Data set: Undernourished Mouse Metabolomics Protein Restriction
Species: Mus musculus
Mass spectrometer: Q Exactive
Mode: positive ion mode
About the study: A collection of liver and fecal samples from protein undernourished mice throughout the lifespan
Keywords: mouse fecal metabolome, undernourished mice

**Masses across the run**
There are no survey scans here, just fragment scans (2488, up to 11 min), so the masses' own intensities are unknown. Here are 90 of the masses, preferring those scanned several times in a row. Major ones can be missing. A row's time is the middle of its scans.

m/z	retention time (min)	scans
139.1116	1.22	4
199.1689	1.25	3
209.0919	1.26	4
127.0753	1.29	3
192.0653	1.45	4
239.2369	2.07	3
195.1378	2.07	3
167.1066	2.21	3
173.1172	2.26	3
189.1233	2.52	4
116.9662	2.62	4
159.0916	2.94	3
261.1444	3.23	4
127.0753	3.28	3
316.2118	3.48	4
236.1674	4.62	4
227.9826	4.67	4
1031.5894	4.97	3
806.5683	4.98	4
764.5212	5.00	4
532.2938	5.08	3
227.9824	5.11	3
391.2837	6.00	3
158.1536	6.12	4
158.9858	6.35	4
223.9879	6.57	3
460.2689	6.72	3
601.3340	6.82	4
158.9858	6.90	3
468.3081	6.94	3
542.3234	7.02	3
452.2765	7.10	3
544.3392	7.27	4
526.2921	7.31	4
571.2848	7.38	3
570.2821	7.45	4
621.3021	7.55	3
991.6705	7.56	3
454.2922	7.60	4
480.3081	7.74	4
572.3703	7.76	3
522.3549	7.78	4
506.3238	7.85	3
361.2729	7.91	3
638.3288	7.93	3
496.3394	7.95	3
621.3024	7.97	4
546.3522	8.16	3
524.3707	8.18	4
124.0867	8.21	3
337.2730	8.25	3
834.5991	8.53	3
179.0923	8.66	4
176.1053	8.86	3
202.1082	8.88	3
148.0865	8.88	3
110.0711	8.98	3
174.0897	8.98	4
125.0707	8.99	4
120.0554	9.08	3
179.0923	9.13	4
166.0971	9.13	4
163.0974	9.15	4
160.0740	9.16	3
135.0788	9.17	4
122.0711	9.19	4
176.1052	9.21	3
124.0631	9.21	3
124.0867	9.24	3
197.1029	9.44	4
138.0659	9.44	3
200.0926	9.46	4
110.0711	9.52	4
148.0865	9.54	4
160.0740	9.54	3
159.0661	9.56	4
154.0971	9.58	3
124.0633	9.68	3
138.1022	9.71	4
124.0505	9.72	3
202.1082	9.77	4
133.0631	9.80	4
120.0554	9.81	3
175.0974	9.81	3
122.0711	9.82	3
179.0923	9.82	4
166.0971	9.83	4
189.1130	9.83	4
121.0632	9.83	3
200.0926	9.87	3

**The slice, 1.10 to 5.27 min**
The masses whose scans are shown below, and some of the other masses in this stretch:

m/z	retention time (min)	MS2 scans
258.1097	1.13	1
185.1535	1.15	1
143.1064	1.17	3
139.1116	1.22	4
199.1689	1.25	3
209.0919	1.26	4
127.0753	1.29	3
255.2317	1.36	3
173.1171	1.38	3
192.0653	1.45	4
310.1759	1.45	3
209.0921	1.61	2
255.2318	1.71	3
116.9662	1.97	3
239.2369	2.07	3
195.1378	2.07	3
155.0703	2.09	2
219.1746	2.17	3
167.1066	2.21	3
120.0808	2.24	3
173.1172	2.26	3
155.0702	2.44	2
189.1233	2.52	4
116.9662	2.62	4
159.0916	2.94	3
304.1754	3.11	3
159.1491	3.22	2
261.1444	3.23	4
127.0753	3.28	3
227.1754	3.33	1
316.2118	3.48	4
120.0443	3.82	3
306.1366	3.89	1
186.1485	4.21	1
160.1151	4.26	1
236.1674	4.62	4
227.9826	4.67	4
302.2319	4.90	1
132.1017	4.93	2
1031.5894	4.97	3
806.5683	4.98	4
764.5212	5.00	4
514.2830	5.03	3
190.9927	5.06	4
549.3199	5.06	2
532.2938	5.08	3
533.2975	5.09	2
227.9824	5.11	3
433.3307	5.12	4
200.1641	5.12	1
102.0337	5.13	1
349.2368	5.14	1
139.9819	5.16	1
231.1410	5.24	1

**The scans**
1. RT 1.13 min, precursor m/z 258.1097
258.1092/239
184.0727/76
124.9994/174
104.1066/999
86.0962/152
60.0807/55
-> [M]+ of Glycero-3-phosphocholine (C8H21NO6P); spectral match. C[N+](C)(C)CCOP(=O)(O)OCC(O)CO.
Assigned peaks: 258.1092 = C8H21NO6P+ precursor; 184.0727 = C5H15NO4P+ (C3H6O2 lost); 124.9994 = C2H6O4P+; 104.1066 = C5H14NO+; 86.0962 = C5H12N+; 60.0807 = C3H10N+

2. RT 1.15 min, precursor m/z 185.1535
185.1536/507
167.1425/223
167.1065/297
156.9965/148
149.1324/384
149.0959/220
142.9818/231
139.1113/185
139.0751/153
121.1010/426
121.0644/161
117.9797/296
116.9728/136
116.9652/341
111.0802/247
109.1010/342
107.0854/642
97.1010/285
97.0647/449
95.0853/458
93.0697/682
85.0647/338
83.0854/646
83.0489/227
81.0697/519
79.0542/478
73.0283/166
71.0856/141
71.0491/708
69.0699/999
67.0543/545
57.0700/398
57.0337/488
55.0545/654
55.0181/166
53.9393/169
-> Composition C11H21O2+; not identified further. Confidence 1.00.
Assigned peaks: 185.1536 = C11H21O2+ precursor; 167.1425 = C11H19O+ (H2O lost); 149.1324 = C11H17+ (2 H2O lost); 139.1113 = C9H15O+ (C2H6O lost); 121.1010 = C9H13+; 111.0802 = C7H11O+ (C4H10O lost); 109.1010 = C8H13+ (C3H8O2 lost); 107.0854 = C8H11+; 97.1010 = C7H13+ (C4H8O2 lost); 97.0647 = C6H9O+ (C5H12O lost); 95.0853 = C7H11+ (C4H10O2 lost); 93.0697 = C7H9+; 85.0647 = C5H9O+; 83.0854 = C6H11+; 83.0489 = C5H7O+; 81.0697 = C6H9+; 79.0542 = C6H7+; 73.0283 = C3H5O2+; 71.0856 = C5H11+; 71.0491 = C4H7O+; 69.0699 = C5H9+; 67.0543 = C5H7+; 57.0700 = C4H9+; 57.0337 = C3H5O+; 55.0545 = C4H7+; 55.0181 = C3H3O+

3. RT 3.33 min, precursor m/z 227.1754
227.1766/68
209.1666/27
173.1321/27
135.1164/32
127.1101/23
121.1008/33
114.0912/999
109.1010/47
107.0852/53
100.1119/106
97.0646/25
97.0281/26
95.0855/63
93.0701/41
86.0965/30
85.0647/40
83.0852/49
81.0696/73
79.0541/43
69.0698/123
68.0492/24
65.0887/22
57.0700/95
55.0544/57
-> Composition C12H23N2O2+; not identified further. Confidence 0.99.
Assigned peaks: 227.1766 = C12H23N2O2+ precursor; 114.0912 = C6H12NO+; 109.1010 = C8H13+; 107.0852 = C8H11+; 100.1119 = C6H14N+; 95.0855 = C7H11+; 93.0701 = C7H9+; 85.0647 = C5H9O+; 83.0852 = C6H11+; 81.0696 = C6H9+; 79.0541 = C6H7+; 69.0698 = C5H9+; 57.0700 = C4H9+; 55.0544 = C4H7+

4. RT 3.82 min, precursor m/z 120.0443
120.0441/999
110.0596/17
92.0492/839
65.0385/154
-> C7H6NO+; most likely C7H5NO as [M+H]+. No structure assigned. Confidence 0.98.
Candidates for C7H5NO [M+H]+, with the chance of each: 2-Hydroxybenzonitrile, N#Cc1ccccc1O (0.44); 4-Hydroxybenzonitrile, N#Cc1ccc(O)cc1 (0.06); Anthranil, c1ccc2nocc2c1 (0.04); none of these (0.46)
Assigned peaks: 120.0441 = C7H6NO+ precursor; 92.0492 = C6H6N+ (CO lost); 65.0385 = C5H5+ (C2HNO lost)

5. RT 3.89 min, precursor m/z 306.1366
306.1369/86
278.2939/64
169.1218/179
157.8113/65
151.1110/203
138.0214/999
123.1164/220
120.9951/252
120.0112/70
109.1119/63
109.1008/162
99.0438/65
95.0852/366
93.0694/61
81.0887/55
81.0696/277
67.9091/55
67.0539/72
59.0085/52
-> Composition C13H24NO5S+; not identified further. Confidence 0.97.
Assigned peaks: 306.1369 = C13H24NO5S+ precursor; 169.1218 = C10H17O2+; 151.1110 = C10H15O+; 138.0214 = C3H8NO3S+; 123.1164 = C9H15+; 120.9951 = C3H5O3S+; 120.0112 = C3H6NO2S+; 109.1008 = C8H13+; 99.0438 = C5H7O2+; 95.0852 = C7H11+; 93.0694 = C7H9+; 81.0696 = C6H9+; 67.0539 = C5H7+

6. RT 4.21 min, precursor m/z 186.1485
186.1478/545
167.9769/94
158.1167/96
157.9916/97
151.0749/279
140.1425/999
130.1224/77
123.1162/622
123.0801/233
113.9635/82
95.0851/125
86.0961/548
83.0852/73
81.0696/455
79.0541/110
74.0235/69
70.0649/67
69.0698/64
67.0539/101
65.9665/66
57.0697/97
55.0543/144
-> C10H20NO2+; most likely C10H19NO2 as [M+H]+. No structure assigned. Confidence 0.86.
Candidates for C10H19NO2 [M+H]+, with the chance of each: 2-aminodec-9-enoic acid, C=CCCCCCCC(N)C(=O)O (0.14); 5-pentylpyrrolidine-2-carboxylic acid, CCCCCC1CCC(C(=O)O)N1 (0.12); 6-butylpiperidine-2-carboxylic acid, CCCCC1CCCC(C(=O)O)N1 (0.03); none of these (0.71)
Assigned peaks: 186.1478 = C10H20NO2+ precursor; 158.1167 = C8H16NO2+ (C2H4 lost); 140.1425 = C9H18N+ (CH2O2 lost); 130.1224 = C7H16NO+ (C3H4O lost); 123.1162 = C9H15+ (CH5NO2 lost); 123.0801 = C8H11O+; 95.0851 = C7H11+ (C3H9NO2 lost); 86.0961 = C5H12N+; 83.0852 = C6H11+; 81.0696 = C6H9+; 79.0541 = C6H7+; 74.0235 = C2H4NO2+; 70.0649 = C4H8N+; 69.0698 = C5H9+; 67.0539 = C5H7+; 57.0697 = C4H9+; 55.0543 = C4H7+

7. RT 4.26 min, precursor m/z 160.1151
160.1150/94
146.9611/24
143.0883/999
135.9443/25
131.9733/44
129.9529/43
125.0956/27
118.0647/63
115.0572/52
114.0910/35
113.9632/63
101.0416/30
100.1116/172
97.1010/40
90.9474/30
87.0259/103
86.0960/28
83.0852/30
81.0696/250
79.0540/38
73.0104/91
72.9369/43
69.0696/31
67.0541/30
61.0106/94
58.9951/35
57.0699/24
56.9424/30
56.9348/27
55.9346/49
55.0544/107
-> C8H18NS+; most likely C8H17NS as [M+H]+. No structure assigned. Confidence 0.95.
Candidates for C8H17NS [M+H]+, with the chance of each: 2-Pentylthiazolidine, CCCCCC1NCCS1 (0.21); none of these (0.79)
Assigned peaks: 160.1150 = C8H18NS+ precursor; 143.0883 = C8H15S+ (NH3 lost); 115.0572 = C6H11S+ (C2H7N lost); 100.1116 = C6H14N+ (C2H4S lost); 97.1010 = C7H13+ (CH5NS lost); 87.0259 = C4H7S+ (C4H11N lost); 81.0696 = C6H9+; 73.0104 = C3H5S+ (C5H13N lost); 61.0106 = C2H5S+ (C6H13N lost); 55.0544 = C4H7+

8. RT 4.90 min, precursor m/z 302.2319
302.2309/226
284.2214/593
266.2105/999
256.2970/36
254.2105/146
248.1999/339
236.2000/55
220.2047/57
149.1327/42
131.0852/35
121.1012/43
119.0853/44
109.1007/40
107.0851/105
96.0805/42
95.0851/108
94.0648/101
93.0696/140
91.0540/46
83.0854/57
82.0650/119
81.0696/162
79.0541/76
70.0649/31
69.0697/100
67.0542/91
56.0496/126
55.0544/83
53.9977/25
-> Composition C16H32NO4+; not identified further. Confidence 1.00.
Candidates for C16H31NO4 [M+H]+, with the chance of each: O=C(O)CCCCCCCCCC1CCC(O)C(CO)N1 (in silico) (0.11); none of these (0.89)
Assigned peaks: 302.2309 = C16H32NO4+ precursor; 284.2214 = C16H30NO3+ (H2O lost); 266.2105 = C16H28NO2+ (2 H2O lost); 254.2105 = C15H28NO2+ (CH4O2 lost); 248.1999 = C16H26NO+ (3 H2O lost); 236.2000 = C15H26NO+; 220.2047 = C15H26N+; 149.1327 = C11H17+; 121.1012 = C9H13+; 119.0853 = C9H11+; 107.0851 = C8H11+; 96.0805 = C6H10N+; 95.0851 = C7H11+; 94.0648 = C6H8N+; 93.0696 = C7H9+; 91.0540 = C7H7+; 83.0854 = C6H11+; 82.0650 = C5H8N+; 81.0696 = C6H9+; 79.0541 = C6H7+; 69.0697 = C5H9+; 67.0542 = C5H7+; 56.0496 = C3H6N+; 55.0544 = C4H7+

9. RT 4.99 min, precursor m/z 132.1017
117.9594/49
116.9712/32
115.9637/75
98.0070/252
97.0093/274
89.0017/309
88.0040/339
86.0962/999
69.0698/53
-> C6H14NO2+; most likely C6H13NO2 as [M+H]+. No structure assigned. Much of the strong signal is not assigned to this ion.

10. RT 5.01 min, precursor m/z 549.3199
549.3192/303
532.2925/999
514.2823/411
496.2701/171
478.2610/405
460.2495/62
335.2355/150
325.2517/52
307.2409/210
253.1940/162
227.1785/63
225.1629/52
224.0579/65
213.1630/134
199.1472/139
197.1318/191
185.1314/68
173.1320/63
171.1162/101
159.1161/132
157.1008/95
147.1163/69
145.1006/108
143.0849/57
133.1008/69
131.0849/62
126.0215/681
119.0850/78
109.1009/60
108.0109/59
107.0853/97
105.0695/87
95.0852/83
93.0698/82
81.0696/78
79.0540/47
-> [M+NH4]+ of C26H45NO8S; a weak lead is CC(CC(O)C(=O)NCCS(=O)(=O)O)C1CCC2C3C(O)CC4CC(O)CCC4(C)C3CC(O)C12C or something close to it. Confidence 0.51.
Candidates for C26H45NO8S [M+NH4]+, with the chance of each: CC(CC(O)C(=O)NCCS(=O)(=O)O)C1CCC2C3C(O)CC4CC(O)CCC4(C)C3CC(O)C12C (0.25); CC(CC(O)C(=O)NCCS(=O)(=O)O)C1CC(O)C2C3C(O)CC4CC(O)CCC4(C)C3CCC12C (0.07); none of these (0.68)
Assigned peaks: 549.3192 = C26H49N2O8S+ precursor; 532.2925 = C26H46NO8S+ (NH3 lost); 514.2823 = C26H44NO7S+ (H2O + NH3 lost); 496.2701 = C26H42NO6S+ (2 H2O + NH3 lost); 478.2610 = C26H40NO5S+; 460.2495 = C26H38NO4S+; 325.2517 = C23H33O+; 253.1940 = C19H25+; 227.1785 = C17H23+; 225.1629 = C17H21+; 224.0579 = C7H14NO5S+; 213.1630 = C16H21+; 199.1472 = C15H19+; 197.1318 = C15H17+; 185.1314 = C14H17+; 173.1320 = C13H17+; 171.1162 = C13H15+; 159.1161 = C12H15+; 157.1008 = C12H13+; 147.1163 = C11H15+; 145.1006 = C11H13+; 143.0849 = C11H11+; 133.1008 = C10H13+; 131.0849 = C10H11+; 126.0215 = C2H8NO3S+; 119.0850 = C9H11+; 109.1009 = C8H13+; 108.0109 = C2H6NO2S+; 107.0853 = C8H11+; 105.0695 = C8H9+; 95.0852 = C7H11+; 93.0698 = C7H9+; 81.0696 = C6H9+; 79.0540 = C6H7+

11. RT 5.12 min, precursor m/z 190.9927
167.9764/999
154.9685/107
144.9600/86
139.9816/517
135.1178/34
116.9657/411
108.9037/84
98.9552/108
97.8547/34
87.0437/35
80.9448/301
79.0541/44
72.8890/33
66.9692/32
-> Likely inorganic or metal-containing ion. Confidence 0.80.

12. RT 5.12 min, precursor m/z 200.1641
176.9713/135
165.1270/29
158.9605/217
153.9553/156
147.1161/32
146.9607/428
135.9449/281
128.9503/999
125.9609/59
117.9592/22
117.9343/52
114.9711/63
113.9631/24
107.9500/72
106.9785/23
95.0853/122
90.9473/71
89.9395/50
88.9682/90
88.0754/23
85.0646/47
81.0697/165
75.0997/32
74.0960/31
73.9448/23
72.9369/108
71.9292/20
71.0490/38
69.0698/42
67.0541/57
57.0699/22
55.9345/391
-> Ion formula probably C11H22NO2+. Much of the strong signal is not assigned to this ion.

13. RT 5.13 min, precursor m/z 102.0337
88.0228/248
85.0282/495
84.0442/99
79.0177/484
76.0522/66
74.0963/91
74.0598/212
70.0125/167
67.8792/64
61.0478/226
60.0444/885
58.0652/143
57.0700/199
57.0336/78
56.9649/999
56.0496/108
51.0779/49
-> Ion formula probably C7H4N+. This ion alone may not settle the call. Much of the strong signal is not assigned to this ion.

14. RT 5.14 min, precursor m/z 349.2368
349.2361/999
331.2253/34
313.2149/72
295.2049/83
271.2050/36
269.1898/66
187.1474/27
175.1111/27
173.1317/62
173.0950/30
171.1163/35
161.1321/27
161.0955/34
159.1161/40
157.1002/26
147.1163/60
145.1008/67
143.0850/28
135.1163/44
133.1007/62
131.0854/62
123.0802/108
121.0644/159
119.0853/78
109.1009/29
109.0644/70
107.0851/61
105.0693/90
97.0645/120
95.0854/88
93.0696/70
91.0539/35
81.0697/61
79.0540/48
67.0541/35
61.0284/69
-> Tentatively 20beta-dihydrocorticosterone, CC12CCC(=O)C=C1CCC1C2C(O)CC2(C)C(C(O)CO)CCC12 (C21H32O4, [M+H]+). Confidence 0.52. Class: Steroids and steroid derivatives.
Candidates for C21H32O4 [M+H]+, with the chance of each: 20beta-dihydrocorticosterone, CC12CCC(=O)C=C1CCC1C2C(O)CC2(C)C(C(O)CO)CCC12 (0.52); CC12CCC3C(CCC4=CC(=O)CC(O)C43C)C1CCC2C(O)CO (0.05); none of these (0.43)
Assigned peaks: 349.2361 = C21H33O4+ precursor; 331.2253 = C21H31O3+ (H2O lost); 313.2149 = C21H29O2+ (2 H2O lost); 295.2049 = C21H27O+ (3 H2O lost); 271.2050 = C19H27O+ (C2H6O3 lost); 269.1898 = C19H25O+; 187.1474 = C14H19+; 175.1111 = C12H15O+; 173.1317 = C13H17+; 173.0950 = C12H13O+; 171.1163 = C13H15+; 161.1321 = C12H17+; 161.0955 = C11H13O+; 159.1161 = C12H15+; 157.1002 = C12H13+; 147.1163 = C11H15+; 145.1008 = C11H13+; 143.0850 = C11H11+; 135.1163 = C10H15+; 133.1007 = C10H13+; 131.0854 = C10H11+; 123.0802 = C8H11O+; 121.0644 = C8H9O+; 119.0853 = C9H11+; 109.1009 = C8H13+; 109.0644 = C7H9O+; 107.0851 = C8H11+; 105.0693 = C8H9+; 97.0645 = C6H9O+; 95.0854 = C7H11+; 93.0696 = C7H9+; 91.0539 = C7H7+; 81.0697 = C6H9+; 79.0540 = C6H7+; 67.0541 = C5H7+; 61.0284 = C2H5O2+

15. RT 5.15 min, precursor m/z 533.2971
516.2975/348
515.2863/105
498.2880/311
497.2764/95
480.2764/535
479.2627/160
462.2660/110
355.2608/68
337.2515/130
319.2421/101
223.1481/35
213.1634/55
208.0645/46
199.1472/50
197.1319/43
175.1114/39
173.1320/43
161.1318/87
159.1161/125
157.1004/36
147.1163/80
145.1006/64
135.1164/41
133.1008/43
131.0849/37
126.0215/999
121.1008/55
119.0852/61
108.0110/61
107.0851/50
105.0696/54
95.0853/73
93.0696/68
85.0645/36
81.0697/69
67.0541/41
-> Composition C26H46NO8S+; not identified further. What was isolated is the M+1 isotope of that ion.

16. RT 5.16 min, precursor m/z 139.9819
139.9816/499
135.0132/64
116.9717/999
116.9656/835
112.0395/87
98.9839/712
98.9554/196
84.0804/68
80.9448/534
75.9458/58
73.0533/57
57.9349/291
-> Likely inorganic or metal-containing ion. Confidence 0.80.

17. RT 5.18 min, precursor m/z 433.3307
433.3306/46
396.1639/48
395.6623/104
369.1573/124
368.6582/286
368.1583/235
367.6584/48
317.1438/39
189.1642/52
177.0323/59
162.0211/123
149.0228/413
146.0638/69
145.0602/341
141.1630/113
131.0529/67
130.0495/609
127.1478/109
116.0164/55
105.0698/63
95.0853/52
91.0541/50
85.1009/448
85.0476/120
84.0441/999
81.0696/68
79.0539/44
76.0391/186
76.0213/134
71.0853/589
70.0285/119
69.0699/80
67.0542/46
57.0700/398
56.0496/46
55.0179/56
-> Ion formula probably C27H45O4+.

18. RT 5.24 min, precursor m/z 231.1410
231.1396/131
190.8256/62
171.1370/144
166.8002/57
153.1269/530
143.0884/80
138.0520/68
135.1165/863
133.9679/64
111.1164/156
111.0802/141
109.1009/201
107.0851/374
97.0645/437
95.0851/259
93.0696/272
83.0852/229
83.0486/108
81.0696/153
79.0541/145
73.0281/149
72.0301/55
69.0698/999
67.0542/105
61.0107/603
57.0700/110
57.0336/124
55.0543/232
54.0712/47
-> Composition C12H23O2S+; not identified further. Confidence 0.99.
Assigned peaks: 231.1396 = C12H23O2S+ precursor; 171.1370 = C10H19O2+ (C2H4S lost); 153.1269 = C10H17O+ (C2H6OS lost); 143.0884 = C8H15S+ (C4H8O2 lost); 135.1165 = C10H15+; 111.1164 = C8H15+; 111.0802 = C7H11O+; 109.1009 = C8H13+; 107.0851 = C8H11+; 97.0645 = C6H9O+; 95.0851 = C7H11+; 93.0696 = C7H9+; 83.0852 = C6H11+; 83.0486 = C5H7O+; 81.0696 = C6H9+; 79.0541 = C6H7+; 73.0281 = C3H5O2+; 69.0698 = C5H9+; 67.0542 = C5H7+; 61.0107 = C2H5S+; 57.0700 = C4H9+; 57.0336 = C3H5O+; 55.0543 = C4H7+

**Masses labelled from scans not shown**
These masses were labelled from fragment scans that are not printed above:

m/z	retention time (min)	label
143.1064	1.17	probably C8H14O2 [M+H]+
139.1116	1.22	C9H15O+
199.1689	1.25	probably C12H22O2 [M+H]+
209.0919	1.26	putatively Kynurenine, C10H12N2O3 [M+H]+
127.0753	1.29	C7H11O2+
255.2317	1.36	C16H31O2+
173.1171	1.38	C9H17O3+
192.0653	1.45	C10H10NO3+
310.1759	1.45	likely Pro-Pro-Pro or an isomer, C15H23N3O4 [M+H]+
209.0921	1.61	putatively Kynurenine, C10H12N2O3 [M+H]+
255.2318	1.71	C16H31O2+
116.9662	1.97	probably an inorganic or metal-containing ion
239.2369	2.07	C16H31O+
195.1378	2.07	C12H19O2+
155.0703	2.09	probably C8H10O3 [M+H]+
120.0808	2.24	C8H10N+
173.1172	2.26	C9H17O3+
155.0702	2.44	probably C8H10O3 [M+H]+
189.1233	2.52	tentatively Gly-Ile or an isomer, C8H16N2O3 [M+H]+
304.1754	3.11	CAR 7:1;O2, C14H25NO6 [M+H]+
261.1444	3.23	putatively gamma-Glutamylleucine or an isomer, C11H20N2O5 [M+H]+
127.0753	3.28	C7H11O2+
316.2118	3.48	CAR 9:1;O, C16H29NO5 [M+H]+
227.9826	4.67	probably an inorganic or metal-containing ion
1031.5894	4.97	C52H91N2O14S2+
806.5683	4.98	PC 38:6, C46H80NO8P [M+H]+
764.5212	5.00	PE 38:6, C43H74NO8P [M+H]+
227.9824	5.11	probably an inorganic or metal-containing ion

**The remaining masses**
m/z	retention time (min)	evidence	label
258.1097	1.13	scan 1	putatively Glycero-3-phosphocholine, C8H21NO6P [M]+
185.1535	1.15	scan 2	C11H21O2+
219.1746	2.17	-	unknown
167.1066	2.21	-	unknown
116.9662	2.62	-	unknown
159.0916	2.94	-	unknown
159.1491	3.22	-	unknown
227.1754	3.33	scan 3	C12H23N2O2+
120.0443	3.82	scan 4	probably C7H5NO [M+H]+
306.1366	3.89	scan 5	C13H24NO5S+
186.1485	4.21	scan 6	probably C10H19NO2 [M+H]+
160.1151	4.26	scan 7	probably C8H17NS [M+H]+
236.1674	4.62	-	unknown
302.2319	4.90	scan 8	C16H32NO4+
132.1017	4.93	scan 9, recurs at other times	probably C6H13NO2 [M+H]+ (the spectrum may be mixed) (perhaps background, or a peak's tail)
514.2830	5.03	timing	probably [M+H-H2O]+ of the molecule that gives 549.3199 (C26H45NO8S)
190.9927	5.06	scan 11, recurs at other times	probably an inorganic or metal-containing ion (perhaps background, or a peak's tail)
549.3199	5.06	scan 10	tentatively CC(CC(O)C(=O)NCCS(=O)(=O)O)C1CCC2C3C(O)CC4CC(O)CCC4(C)C3CC(O)C12C or an isomer, C26H45NO8S [M+NH4]+
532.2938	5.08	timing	probably [M+H]+ of the molecule that gives 549.3199 (C26H45NO8S)
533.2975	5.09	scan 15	perhaps an isotope peak of C26H46NO8S+
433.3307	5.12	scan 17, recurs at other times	tentatively C27H45O4+ (perhaps background, or a peak's tail)
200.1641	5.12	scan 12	tentatively C11H22NO2+ (the spectrum may be mixed)
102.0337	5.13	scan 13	tentatively C7H4N+ (the spectrum may be mixed)
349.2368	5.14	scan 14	tentatively 20beta-dihydrocorticosterone, C21H32O4 [M+H]+
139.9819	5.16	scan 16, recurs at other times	probably an inorganic or metal-containing ion (perhaps background, or a peak's tail)
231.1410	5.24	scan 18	C12H23O2S+

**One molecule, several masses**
- At 5.06 min, 3 masses probably come from one molecule, tentatively CC(CC(O)C(=O)NCCS(=O)(=O)O)C1CCC2C3C(O)CC4CC(O)CCC4(C)C3CC(O)C12C or an isomer (C26H45NO8S): 549.3199 [M+NH4]+, 532.2938 [M+H]+ and 514.2830 [M+H-H2O]+.